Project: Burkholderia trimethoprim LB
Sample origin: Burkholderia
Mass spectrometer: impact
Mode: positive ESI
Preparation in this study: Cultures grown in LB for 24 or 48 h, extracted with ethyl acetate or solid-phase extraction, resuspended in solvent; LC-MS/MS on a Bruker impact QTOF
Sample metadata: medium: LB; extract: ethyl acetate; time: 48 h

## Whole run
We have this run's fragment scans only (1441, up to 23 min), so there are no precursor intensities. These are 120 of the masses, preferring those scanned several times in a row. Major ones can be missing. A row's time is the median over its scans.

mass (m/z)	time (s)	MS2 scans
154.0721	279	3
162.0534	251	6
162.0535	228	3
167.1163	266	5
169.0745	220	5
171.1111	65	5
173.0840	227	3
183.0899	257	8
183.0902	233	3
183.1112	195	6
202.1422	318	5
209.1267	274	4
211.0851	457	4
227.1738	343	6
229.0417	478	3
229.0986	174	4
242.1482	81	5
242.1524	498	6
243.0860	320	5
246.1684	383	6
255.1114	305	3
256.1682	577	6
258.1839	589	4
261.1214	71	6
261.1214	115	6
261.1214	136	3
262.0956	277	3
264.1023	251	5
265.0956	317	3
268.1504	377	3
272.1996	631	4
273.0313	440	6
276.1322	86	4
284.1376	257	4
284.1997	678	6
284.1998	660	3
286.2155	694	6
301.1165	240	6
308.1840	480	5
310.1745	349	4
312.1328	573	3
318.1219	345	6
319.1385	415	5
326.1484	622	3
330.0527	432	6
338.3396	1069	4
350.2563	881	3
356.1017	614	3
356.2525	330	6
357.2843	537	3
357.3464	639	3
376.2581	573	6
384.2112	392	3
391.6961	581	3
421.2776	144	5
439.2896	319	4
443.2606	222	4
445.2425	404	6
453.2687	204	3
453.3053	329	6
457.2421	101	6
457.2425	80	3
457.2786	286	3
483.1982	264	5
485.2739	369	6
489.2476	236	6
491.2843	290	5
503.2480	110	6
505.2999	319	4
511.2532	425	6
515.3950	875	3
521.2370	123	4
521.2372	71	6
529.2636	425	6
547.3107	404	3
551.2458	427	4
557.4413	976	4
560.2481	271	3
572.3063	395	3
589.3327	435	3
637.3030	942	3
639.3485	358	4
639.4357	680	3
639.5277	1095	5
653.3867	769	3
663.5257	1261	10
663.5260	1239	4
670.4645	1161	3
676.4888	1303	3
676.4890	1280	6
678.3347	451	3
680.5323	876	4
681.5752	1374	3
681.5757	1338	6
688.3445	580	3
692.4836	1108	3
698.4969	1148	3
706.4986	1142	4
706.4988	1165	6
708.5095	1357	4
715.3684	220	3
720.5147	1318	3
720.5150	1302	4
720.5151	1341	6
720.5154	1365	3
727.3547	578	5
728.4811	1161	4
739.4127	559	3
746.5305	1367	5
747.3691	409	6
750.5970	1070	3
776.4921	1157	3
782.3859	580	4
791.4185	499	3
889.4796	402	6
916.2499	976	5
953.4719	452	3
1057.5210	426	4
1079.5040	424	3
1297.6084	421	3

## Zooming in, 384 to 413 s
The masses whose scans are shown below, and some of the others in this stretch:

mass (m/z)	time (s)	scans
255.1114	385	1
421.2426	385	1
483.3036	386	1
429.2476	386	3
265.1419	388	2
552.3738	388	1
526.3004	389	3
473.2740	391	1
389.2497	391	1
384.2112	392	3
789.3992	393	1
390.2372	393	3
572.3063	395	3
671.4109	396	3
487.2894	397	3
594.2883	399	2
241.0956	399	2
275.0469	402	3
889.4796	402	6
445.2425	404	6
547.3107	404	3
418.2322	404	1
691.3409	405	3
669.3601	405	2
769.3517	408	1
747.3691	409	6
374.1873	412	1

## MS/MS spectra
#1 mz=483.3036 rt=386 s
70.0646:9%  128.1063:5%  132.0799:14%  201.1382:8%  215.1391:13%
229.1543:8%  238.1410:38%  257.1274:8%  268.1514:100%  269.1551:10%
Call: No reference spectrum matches. Candidate ion formulas, none certain: C25H43N2O7+, score 0.30. Low-mass fragments fit 132.0799 C9H10N+, 70.0646 C4H8N+.

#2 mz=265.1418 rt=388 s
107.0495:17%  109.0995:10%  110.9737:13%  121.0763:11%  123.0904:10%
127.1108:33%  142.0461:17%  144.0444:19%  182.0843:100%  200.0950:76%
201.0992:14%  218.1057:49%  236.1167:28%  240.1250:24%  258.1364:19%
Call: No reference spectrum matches. No confident formula. Low-mass fragments fit 123.0904 C7H11N2+, 107.0495 C7H7O+.

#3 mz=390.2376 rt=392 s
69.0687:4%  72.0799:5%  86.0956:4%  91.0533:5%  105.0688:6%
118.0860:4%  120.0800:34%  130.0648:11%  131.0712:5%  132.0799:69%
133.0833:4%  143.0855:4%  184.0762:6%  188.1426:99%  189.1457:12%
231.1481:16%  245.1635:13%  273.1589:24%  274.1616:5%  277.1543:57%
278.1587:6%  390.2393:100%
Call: Tentative composition C21H32N3O4+. Estimated probability 0.78.

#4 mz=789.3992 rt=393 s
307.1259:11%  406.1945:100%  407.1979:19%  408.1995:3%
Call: Tentative composition C36H58N6NaO12+. Estimated probability 0.51.

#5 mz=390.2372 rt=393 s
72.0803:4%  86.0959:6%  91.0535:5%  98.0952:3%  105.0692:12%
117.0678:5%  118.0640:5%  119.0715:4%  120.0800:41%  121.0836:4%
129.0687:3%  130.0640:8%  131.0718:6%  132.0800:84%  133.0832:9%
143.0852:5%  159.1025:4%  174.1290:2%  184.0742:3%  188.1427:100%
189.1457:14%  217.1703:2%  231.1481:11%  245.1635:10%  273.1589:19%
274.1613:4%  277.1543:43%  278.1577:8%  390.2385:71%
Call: Tentative composition C21H32N3O4+. Estimated probability 0.78.

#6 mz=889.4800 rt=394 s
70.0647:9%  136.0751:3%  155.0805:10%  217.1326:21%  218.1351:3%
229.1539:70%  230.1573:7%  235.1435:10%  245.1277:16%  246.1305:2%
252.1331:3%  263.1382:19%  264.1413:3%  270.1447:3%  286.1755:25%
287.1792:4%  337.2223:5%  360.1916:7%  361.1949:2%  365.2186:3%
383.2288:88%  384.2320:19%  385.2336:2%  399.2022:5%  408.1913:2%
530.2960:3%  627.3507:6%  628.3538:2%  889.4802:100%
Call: [M+H]+ of C46H64N8O10; a weak lead is CCC(C)C(NC(=O)C1CCCN1C(=O)CNC(=O)C1CCCN1C(=O)C(Cc1ccccc1)NC(=O)C1CCCN1C(=O)C(Cc1ccc(O)cc1)NC(=O)C(N)C(C)C)C(=O)O or something close to it. Estimated probability 0.51.
Ranked candidates for C46H64N8O10 [M+H]+:
- CCC(C)C(NC(=O)C1CCCN1C(=O)CNC(=O)C1CCCN1C(=O)C(Cc1ccccc1)NC(=O)C1CCCN1C(=O)C(Cc1ccc(O)cc1)NC(=O)C(N)C(C)C)C(=O)O 0.20
- CCC(C)C(NC(=O)C1CCCN1C(=O)CNC(=O)C1CCCN1C(=O)C(Cc1ccccc1)NC(=O)C1CCCN1C(=O)C(NC(=O)C(N)Cc1ccc(O)cc1)C(C)C)C(=O)O (in silico) 0.03
- not listed 0.77

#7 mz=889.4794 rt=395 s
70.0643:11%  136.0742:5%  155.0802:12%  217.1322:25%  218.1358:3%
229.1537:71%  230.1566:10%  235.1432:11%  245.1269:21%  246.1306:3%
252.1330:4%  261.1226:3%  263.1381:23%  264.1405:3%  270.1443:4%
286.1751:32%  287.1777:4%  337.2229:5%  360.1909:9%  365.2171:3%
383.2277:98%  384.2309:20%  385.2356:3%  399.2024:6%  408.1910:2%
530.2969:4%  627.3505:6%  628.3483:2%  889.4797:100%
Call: [M+H]+ of C46H64N8O10; a weak lead is CCC(C)C(NC(=O)C1CCCN1C(=O)CNC(=O)C1CCCN1C(=O)C(Cc1ccccc1)NC(=O)C1CCCN1C(=O)C(Cc1ccc(O)cc1)NC(=O)C(N)C(C)C)C(=O)O or something close to it. Estimated probability 0.51. Class: Carboxylic acids and derivatives.
Ranked candidates for C46H64N8O10 [M+H]+:
- CCC(C)C(NC(=O)C1CCCN1C(=O)CNC(=O)C1CCCN1C(=O)C(Cc1ccccc1)NC(=O)C1CCCN1C(=O)C(Cc1ccc(O)cc1)NC(=O)C(N)C(C)C)C(=O)O 0.20
- CCC(C)C(NC(=O)C1CCCN1C(=O)CNC(=O)C1CCCN1C(=O)C(Cc1ccccc1)NC(=O)C1CCCN1C(=O)C(NC(=O)C(N)Cc1ccc(O)cc1)C(C)C)C(=O)O (in silico) 0.03
- not listed 0.77

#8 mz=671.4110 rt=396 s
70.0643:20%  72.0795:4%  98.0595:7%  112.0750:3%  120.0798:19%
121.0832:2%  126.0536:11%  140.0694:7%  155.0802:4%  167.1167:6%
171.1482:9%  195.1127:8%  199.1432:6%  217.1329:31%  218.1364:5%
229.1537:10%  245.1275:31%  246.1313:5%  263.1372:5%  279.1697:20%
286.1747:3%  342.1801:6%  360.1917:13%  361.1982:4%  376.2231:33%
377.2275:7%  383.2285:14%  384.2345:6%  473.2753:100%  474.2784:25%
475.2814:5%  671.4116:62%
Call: [M+H]+ of C35H54N6O7; a weak lead is CC(C)CC(NC(=O)C(Cc1ccccc1)NC(=O)C1CCCN1C(=O)C1CCCN1C(=O)C(NC(=O)C(N)C(C)C)C(C)C)C(=O)O or something close to it. Estimated probability 0.57.

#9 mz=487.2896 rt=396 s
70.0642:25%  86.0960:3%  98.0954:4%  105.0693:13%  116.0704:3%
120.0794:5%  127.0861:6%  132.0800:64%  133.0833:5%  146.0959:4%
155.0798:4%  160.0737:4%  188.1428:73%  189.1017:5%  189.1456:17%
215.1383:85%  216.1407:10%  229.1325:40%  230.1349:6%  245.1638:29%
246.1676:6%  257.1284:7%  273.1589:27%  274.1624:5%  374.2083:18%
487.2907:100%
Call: Ion C26H39N4O5+, likely [M+H]+ of C26H38N4O5; structure open. This scan alone may not settle the call. Estimated probability 0.73.

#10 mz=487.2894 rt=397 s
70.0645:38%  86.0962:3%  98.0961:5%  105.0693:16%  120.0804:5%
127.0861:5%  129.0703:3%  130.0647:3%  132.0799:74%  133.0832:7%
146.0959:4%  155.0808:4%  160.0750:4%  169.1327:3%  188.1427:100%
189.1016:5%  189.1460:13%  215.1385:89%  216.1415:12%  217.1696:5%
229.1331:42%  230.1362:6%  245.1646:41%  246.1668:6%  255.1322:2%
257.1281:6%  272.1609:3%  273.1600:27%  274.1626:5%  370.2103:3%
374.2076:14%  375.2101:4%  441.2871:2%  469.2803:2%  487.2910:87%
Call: Ion C26H39N4O5+, likely [M+H]+ of C26H38N4O5; structure open. Estimated probability 0.76.

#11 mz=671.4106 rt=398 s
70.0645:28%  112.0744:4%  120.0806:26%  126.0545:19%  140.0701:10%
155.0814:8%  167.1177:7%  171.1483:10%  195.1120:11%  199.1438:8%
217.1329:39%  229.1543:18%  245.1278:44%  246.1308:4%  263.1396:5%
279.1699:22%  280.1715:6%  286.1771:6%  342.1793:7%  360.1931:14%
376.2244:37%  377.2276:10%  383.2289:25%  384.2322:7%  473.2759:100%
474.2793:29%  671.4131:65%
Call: [M+H]+ of C35H54N6O7; a weak lead is CC(C)CC(NC(=O)C(Cc1ccccc1)NC(=O)C1CCCN1C(=O)C1CCCN1C(=O)C(NC(=O)C(N)C(C)C)C(C)C)C(=O)O or something close to it. Estimated probability 0.56. Class: Polypeptides.

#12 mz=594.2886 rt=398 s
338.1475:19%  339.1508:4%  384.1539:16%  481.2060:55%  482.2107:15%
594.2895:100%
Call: Tentative composition C29H41N5NaO7+. Estimated probability 0.75.

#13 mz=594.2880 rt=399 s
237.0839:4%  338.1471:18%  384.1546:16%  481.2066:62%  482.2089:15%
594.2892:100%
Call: Tentative composition C29H41N5NaO7+. Estimated probability 0.75.

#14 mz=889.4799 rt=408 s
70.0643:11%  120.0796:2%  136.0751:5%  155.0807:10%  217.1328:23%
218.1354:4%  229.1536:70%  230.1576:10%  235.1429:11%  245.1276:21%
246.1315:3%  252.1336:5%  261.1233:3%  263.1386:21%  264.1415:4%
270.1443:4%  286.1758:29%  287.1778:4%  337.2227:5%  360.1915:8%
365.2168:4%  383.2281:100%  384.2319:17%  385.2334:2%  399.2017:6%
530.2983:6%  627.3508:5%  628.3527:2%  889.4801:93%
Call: [M+H]+ of C46H64N8O10; a weak lead is CCC(C)C(NC(=O)C1CCCN1C(=O)CNC(=O)C1CCCN1C(=O)C(Cc1ccccc1)NC(=O)C1CCCN1C(=O)C(Cc1ccc(O)cc1)NC(=O)C(N)C(C)C)C(=O)O or something close to it. Estimated probability 0.51.
Ranked candidates for C46H64N8O10 [M+H]+:
- CCC(C)C(NC(=O)C1CCCN1C(=O)CNC(=O)C1CCCN1C(=O)C(Cc1ccccc1)NC(=O)C1CCCN1C(=O)C(Cc1ccc(O)cc1)NC(=O)C(N)C(C)C)C(=O)O 0.20
- CCC(C)C(NC(=O)C1CCCN1C(=O)CNC(=O)C1CCCN1C(=O)C(Cc1ccccc1)NC(=O)C1CCCN1C(=O)C(NC(=O)C(N)Cc1ccc(O)cc1)C(C)C)C(=O)O (in silico) 0.03
- not listed 0.77

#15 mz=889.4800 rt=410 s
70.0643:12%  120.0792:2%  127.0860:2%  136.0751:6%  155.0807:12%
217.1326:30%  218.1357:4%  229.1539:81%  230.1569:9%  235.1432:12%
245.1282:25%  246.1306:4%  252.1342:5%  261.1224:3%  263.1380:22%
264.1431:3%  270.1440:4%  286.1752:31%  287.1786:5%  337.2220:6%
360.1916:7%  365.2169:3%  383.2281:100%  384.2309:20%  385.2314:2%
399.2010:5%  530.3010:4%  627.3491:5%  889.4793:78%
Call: [M+H]+ of C46H64N8O10; a weak lead is CCC(C)C(NC(=O)C1CCCN1C(=O)CNC(=O)C1CCCN1C(=O)C(Cc1ccccc1)NC(=O)C1CCCN1C(=O)C(Cc1ccc(O)cc1)NC(=O)C(N)C(C)C)C(=O)O or something close to it. Estimated probability 0.51.
Ranked candidates for C46H64N8O10 [M+H]+:
- CCC(C)C(NC(=O)C1CCCN1C(=O)CNC(=O)C1CCCN1C(=O)C(Cc1ccccc1)NC(=O)C1CCCN1C(=O)C(Cc1ccc(O)cc1)NC(=O)C(N)C(C)C)C(=O)O 0.20
- CCC(C)C(NC(=O)C1CCCN1C(=O)CNC(=O)C1CCCN1C(=O)C(Cc1ccccc1)NC(=O)C1CCCN1C(=O)C(NC(=O)C(N)Cc1ccc(O)cc1)C(C)C)C(=O)O (in silico) 0.03
- not listed 0.77

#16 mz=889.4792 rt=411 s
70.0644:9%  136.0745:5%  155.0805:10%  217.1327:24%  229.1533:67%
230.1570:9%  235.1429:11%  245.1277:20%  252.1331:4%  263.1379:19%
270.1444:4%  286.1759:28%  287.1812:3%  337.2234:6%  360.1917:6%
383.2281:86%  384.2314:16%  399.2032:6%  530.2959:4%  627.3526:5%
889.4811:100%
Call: [M+H]+ of C46H64N8O10; a weak lead is CCC(C)C(NC(=O)C1CCCN1C(=O)CNC(=O)C1CCCN1C(=O)C(Cc1ccccc1)NC(=O)C1CCCN1C(=O)C(Cc1ccc(O)cc1)NC(=O)C(N)C(C)C)C(=O)O or something close to it. Estimated probability 0.51. Class: Carboxylic acids and derivatives.
Ranked candidates for C46H64N8O10 [M+H]+:
- CCC(C)C(NC(=O)C1CCCN1C(=O)CNC(=O)C1CCCN1C(=O)C(Cc1ccccc1)NC(=O)C1CCCN1C(=O)C(Cc1ccc(O)cc1)NC(=O)C(N)C(C)C)C(=O)O 0.20
- CCC(C)C(NC(=O)C1CCCN1C(=O)CNC(=O)C1CCCN1C(=O)C(Cc1ccccc1)NC(=O)C1CCCN1C(=O)C(NC(=O)C(N)Cc1ccc(O)cc1)C(C)C)C(=O)O (in silico) 0.03
- not listed 0.77

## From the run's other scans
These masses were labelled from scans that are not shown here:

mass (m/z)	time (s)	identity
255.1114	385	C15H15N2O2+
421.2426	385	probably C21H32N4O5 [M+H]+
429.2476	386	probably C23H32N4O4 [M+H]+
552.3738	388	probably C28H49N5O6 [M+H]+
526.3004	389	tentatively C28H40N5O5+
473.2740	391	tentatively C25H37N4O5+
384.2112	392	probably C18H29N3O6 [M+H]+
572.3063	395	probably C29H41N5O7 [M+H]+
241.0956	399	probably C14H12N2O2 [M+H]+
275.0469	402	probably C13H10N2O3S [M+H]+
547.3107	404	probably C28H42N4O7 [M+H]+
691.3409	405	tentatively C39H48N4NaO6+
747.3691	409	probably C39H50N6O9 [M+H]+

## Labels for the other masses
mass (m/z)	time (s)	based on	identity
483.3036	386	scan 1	unknown
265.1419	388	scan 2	unknown
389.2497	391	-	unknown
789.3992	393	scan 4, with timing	probably [2M+Na]+ of the molecule that gives 384.2112 (C18H29N3O6)
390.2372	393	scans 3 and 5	tentatively C21H32N3O4+
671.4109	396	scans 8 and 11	tentatively CC(C)CC(NC(=O)C(Cc1ccccc1)NC(=O)C1CCCN1C(=O)C1CCCN1C(=O)C(NC(=O)C(N)C(C)C)C(C)C)C(=O)O or an isomer, C35H54N6O7 [M+H]+
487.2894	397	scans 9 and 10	probably C26H38N4O5 [M+H]+
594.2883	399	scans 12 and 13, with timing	probably [M+Na]+ of the molecule that gives 572.3063 (C29H41N5O7)
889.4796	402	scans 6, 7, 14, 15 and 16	tentatively CCC(C)C(NC(=O)C1CCCN1C(=O)CNC(=O)C1CCCN1C(=O)C(Cc1ccccc1)NC(=O)C1CCCN1C(=O)C(Cc1ccc(O)cc1)NC(=O)C(N)C(C)C)C(=O)O or an isomer, C46H64N8O10 [M+H]+
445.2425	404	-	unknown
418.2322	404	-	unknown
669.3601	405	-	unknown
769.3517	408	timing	probably [M+Na]+ of the molecule that gives 747.3691 (C39H50N6O9)
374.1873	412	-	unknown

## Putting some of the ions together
- At 392 s, 2 masses probably come from one molecule, C18H29N3O6: 384.2112 [M+H]+ and 789.3992 [2M+Na]+.
- At 395 s, 2 masses probably come from one molecule, C29H41N5O7: 572.3063 [M+H]+ and 594.2883 [M+Na]+.
- At 409 s, 2 masses probably come from one molecule, C39H50N6O9: 747.3691 [M+H]+ and 769.3517 [M+Na]+.